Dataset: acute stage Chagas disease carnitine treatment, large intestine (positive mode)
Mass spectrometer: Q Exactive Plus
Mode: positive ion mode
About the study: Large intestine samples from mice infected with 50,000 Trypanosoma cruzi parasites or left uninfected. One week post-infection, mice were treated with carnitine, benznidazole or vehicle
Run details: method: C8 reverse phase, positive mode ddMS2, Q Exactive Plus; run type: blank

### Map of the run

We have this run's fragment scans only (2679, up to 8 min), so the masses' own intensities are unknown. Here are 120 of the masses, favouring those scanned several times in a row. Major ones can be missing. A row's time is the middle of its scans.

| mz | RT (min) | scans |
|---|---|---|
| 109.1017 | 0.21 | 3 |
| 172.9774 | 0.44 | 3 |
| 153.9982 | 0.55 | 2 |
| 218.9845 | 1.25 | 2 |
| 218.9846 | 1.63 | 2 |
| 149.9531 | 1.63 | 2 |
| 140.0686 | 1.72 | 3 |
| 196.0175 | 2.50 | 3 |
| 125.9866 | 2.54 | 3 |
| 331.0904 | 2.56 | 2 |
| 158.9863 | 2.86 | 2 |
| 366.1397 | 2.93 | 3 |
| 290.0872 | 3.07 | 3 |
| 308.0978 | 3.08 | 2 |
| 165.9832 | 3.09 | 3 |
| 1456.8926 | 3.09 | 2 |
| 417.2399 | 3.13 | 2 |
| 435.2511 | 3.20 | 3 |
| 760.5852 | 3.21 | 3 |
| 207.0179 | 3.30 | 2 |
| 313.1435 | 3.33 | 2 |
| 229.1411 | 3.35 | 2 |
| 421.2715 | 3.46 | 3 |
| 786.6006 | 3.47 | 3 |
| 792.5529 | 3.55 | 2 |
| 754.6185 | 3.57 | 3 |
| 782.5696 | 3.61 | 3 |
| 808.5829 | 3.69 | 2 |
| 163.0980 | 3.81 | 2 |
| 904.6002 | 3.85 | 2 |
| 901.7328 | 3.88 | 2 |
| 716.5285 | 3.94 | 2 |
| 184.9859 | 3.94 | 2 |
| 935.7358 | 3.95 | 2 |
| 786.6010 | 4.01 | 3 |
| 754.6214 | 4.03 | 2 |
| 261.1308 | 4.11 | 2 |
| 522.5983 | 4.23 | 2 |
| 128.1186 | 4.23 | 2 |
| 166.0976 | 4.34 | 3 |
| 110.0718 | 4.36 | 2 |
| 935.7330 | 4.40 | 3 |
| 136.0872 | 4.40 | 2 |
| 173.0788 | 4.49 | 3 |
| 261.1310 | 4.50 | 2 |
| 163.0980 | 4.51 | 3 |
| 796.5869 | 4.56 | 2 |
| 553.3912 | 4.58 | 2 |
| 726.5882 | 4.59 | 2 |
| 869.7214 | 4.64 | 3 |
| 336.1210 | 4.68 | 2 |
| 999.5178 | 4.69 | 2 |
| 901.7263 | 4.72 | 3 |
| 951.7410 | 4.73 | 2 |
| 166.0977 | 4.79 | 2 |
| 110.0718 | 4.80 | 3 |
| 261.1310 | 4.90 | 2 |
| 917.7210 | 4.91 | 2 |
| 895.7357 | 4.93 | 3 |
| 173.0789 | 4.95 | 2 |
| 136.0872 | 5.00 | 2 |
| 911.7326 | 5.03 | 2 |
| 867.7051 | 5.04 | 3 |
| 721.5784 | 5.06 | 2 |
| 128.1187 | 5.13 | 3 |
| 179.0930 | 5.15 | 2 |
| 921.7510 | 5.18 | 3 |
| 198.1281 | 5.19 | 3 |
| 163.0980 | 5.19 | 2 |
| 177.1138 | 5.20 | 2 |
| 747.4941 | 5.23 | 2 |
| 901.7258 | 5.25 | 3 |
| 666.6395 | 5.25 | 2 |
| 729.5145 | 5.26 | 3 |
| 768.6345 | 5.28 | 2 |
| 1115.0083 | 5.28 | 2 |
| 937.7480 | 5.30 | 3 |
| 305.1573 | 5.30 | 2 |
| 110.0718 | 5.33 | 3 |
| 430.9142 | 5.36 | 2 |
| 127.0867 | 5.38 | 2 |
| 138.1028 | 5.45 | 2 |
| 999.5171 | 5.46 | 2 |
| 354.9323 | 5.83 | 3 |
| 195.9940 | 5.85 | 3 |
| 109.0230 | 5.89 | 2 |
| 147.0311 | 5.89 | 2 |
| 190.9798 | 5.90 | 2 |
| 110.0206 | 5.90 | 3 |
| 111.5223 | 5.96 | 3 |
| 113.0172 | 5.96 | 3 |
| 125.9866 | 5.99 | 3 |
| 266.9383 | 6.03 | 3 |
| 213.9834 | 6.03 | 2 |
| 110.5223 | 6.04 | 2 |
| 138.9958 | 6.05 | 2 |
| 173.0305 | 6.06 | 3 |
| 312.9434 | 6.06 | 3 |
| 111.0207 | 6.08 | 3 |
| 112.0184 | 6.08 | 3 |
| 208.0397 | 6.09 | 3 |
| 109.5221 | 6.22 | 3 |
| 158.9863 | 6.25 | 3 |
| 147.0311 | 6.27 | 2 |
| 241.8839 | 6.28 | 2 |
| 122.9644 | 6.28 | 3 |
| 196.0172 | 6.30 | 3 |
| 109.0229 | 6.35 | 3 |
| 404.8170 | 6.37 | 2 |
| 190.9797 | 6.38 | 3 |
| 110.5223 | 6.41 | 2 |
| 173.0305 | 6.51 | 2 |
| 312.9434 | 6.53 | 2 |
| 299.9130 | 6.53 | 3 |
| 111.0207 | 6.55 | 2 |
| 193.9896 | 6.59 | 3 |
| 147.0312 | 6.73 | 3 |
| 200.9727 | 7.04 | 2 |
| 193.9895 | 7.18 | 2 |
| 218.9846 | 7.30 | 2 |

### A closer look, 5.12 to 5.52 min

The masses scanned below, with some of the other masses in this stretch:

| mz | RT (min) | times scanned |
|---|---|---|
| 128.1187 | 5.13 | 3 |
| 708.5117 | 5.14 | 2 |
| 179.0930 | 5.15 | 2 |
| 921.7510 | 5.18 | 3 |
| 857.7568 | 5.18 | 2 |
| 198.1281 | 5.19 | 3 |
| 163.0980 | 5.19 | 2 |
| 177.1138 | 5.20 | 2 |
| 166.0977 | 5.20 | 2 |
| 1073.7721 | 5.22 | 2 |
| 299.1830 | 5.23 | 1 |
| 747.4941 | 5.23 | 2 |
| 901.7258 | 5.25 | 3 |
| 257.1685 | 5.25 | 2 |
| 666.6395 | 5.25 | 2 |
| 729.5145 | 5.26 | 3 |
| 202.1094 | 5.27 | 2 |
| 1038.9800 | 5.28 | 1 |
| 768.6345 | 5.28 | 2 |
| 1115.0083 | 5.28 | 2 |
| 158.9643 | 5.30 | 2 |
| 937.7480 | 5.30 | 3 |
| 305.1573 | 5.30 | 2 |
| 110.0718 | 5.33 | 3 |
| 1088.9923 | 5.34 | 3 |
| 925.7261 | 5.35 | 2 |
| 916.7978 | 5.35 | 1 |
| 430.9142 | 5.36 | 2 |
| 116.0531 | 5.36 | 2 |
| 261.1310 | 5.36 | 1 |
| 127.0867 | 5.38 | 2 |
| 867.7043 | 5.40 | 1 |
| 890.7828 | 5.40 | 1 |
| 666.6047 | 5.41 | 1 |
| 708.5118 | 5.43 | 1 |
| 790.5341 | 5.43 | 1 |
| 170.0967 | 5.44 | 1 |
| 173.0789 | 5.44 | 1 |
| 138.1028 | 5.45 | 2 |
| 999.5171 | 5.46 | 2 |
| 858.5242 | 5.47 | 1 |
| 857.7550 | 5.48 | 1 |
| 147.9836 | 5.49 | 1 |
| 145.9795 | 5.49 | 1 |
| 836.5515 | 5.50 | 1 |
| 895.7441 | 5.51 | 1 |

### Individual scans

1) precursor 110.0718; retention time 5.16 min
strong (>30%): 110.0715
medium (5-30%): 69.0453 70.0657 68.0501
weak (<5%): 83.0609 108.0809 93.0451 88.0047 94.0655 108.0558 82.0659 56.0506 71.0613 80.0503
Composition C5H8N3+; not identified further.

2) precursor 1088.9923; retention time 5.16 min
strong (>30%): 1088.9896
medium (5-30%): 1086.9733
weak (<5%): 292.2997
Composition C70H131NNaO5+; not identified further. This ion alone may not settle the call.

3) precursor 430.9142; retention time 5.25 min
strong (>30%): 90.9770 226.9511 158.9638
Likely salt cluster ion.

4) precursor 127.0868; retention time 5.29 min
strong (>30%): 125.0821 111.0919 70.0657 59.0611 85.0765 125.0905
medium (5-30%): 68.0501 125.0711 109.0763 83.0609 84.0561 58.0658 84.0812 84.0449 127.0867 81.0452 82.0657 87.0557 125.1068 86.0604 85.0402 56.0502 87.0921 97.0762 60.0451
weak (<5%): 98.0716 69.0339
Composition C6H11N2O+; not identified further.

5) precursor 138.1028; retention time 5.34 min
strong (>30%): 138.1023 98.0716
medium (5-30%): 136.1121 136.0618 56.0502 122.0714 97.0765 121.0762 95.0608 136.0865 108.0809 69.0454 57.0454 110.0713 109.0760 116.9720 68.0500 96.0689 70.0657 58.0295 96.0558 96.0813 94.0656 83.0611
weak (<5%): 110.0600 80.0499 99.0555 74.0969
Composition C7H12N3+; not identified further.

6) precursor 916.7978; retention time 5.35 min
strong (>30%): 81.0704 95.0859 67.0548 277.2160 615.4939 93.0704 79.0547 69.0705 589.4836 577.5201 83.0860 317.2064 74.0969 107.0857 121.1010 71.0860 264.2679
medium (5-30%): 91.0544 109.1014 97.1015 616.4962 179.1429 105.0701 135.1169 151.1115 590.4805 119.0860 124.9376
Best ion formula, uncertain: C57H106NO7+.

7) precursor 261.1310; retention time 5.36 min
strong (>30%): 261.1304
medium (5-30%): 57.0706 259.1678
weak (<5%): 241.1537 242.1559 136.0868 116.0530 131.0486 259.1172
Small ions: 136.0868 C7H10N3+, 57.0706 C4H9+.

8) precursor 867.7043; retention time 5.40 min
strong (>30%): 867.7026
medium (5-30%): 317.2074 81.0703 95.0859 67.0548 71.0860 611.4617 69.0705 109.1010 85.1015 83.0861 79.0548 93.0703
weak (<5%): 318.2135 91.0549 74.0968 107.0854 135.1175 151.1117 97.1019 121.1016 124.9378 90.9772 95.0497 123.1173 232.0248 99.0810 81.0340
Best ion formula, uncertain: C53H96NaO7+.

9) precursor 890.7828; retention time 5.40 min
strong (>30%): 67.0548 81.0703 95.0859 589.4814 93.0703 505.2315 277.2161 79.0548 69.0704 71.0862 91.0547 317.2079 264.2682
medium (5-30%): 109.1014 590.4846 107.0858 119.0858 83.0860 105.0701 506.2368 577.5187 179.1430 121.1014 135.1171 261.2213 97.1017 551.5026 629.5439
Small ions: 95.0859 C7H11+, 93.0703 C7H9+, 81.0703 C6H9+, 79.0548 C6H7+, 67.0548 C5H7+.

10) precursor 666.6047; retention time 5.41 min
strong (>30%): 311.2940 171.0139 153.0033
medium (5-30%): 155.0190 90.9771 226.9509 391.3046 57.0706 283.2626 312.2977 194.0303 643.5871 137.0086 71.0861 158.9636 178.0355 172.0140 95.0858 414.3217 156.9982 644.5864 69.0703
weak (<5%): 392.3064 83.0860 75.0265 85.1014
Ion C41H80NO5+, likely [M+NH4]+ of C41H76O5; structure open. Much of the strong signal is not assigned to this ion.

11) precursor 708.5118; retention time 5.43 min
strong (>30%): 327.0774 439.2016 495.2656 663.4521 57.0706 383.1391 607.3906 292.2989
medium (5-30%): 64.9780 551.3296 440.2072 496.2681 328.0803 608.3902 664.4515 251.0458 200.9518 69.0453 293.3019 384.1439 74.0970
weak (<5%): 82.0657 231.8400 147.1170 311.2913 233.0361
Small ions: 74.0970 C4H12N+, 69.0453 C3H5N2+, 57.0706 C4H9+.

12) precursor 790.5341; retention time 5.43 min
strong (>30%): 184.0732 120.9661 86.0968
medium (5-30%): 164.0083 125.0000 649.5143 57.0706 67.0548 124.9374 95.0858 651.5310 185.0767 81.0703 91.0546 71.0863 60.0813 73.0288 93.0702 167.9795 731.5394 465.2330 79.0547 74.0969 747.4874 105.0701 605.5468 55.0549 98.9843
Best ion formula, uncertain: C43H78NNaO8P+.

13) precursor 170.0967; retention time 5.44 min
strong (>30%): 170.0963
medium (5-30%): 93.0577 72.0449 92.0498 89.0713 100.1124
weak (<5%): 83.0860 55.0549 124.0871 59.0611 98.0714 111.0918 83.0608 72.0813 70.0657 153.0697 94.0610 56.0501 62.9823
Composition C12H12N+; not identified further.

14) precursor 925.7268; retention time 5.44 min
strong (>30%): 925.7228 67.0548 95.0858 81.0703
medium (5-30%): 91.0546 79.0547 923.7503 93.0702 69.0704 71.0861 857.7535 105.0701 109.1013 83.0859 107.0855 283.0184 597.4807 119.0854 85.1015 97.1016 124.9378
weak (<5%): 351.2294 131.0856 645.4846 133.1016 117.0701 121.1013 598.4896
Best ion formula, uncertain: C59H98NaO6+.

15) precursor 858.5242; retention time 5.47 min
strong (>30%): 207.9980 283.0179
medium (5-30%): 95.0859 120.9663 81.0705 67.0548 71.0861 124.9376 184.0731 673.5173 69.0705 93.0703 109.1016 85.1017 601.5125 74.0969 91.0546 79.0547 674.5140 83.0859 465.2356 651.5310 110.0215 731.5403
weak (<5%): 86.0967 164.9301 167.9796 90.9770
Small ions: 95.0859 C7H11+, 81.0705 C6H9+, 71.0861 C5H11+, 69.0705 C5H9+, 67.0548 C5H7+.

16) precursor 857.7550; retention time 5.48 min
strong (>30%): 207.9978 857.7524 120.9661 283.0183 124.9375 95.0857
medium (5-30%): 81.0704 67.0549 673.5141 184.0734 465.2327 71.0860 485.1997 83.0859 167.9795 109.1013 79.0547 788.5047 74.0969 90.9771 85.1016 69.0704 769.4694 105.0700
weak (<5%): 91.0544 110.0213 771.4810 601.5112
Small ions: 95.0857 C7H11+, 83.0859 C6H11+, 81.0704 C6H9+, 71.0860 C5H11+, 67.0549 C5H7+.

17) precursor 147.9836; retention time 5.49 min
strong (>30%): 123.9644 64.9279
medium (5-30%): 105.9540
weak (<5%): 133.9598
Likely inorganic or metal-containing ion.

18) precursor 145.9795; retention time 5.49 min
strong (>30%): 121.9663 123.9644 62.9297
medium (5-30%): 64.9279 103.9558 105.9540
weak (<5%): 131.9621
Likely inorganic or metal-containing ion.

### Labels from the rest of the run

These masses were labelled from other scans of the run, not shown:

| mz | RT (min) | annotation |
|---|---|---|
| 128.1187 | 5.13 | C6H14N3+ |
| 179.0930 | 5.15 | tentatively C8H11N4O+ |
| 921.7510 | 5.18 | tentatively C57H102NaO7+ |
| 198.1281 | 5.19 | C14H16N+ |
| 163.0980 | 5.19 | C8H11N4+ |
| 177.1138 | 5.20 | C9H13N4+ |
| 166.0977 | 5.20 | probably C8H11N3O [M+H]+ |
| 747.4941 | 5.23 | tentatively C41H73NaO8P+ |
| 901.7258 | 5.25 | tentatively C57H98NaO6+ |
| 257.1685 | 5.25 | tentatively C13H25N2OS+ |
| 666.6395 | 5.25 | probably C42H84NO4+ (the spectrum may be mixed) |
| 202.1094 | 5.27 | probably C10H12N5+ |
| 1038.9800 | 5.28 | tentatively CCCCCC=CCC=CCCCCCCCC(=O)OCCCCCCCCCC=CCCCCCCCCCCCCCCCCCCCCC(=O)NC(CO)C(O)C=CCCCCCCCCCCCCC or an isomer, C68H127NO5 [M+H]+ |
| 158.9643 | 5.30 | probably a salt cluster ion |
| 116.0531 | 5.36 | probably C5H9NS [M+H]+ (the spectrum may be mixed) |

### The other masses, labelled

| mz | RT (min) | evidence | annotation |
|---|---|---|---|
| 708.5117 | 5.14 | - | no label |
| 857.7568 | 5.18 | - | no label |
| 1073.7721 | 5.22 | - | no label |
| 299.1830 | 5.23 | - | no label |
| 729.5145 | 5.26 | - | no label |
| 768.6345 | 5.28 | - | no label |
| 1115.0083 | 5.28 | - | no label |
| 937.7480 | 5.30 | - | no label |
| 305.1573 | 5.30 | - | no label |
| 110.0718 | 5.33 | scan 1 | C5H8N3+ |
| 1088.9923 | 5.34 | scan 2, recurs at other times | probably C70H131NNaO5+ (perhaps background, or a peak's tail) |
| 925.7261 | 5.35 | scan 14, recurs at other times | tentatively C59H98NaO6+ (perhaps background, or a peak's tail) |
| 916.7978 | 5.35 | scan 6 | tentatively C57H106NO7+ |
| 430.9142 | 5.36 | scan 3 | probably a salt cluster ion |
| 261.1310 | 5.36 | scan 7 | no label |
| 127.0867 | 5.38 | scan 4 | probably C6H11N2O+ |
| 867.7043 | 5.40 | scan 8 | tentatively C53H96NaO7+ |
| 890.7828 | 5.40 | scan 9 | no label |
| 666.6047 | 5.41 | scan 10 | probably C41H76O5 [M+NH4]+ (the spectrum may be mixed) |
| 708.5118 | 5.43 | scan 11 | no label |
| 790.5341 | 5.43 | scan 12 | tentatively C43H78NNaO8P+ |
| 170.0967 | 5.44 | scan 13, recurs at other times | probably C12H12N+ (perhaps background, or a peak's tail) |
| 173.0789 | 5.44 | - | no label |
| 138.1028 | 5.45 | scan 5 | C7H12N3+ |
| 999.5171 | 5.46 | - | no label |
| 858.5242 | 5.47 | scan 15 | no label |
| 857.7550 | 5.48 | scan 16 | no label |
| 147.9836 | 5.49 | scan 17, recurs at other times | probably an inorganic or metal-containing ion (perhaps background, or a peak's tail) |
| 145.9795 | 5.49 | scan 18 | probably an inorganic or metal-containing ion |
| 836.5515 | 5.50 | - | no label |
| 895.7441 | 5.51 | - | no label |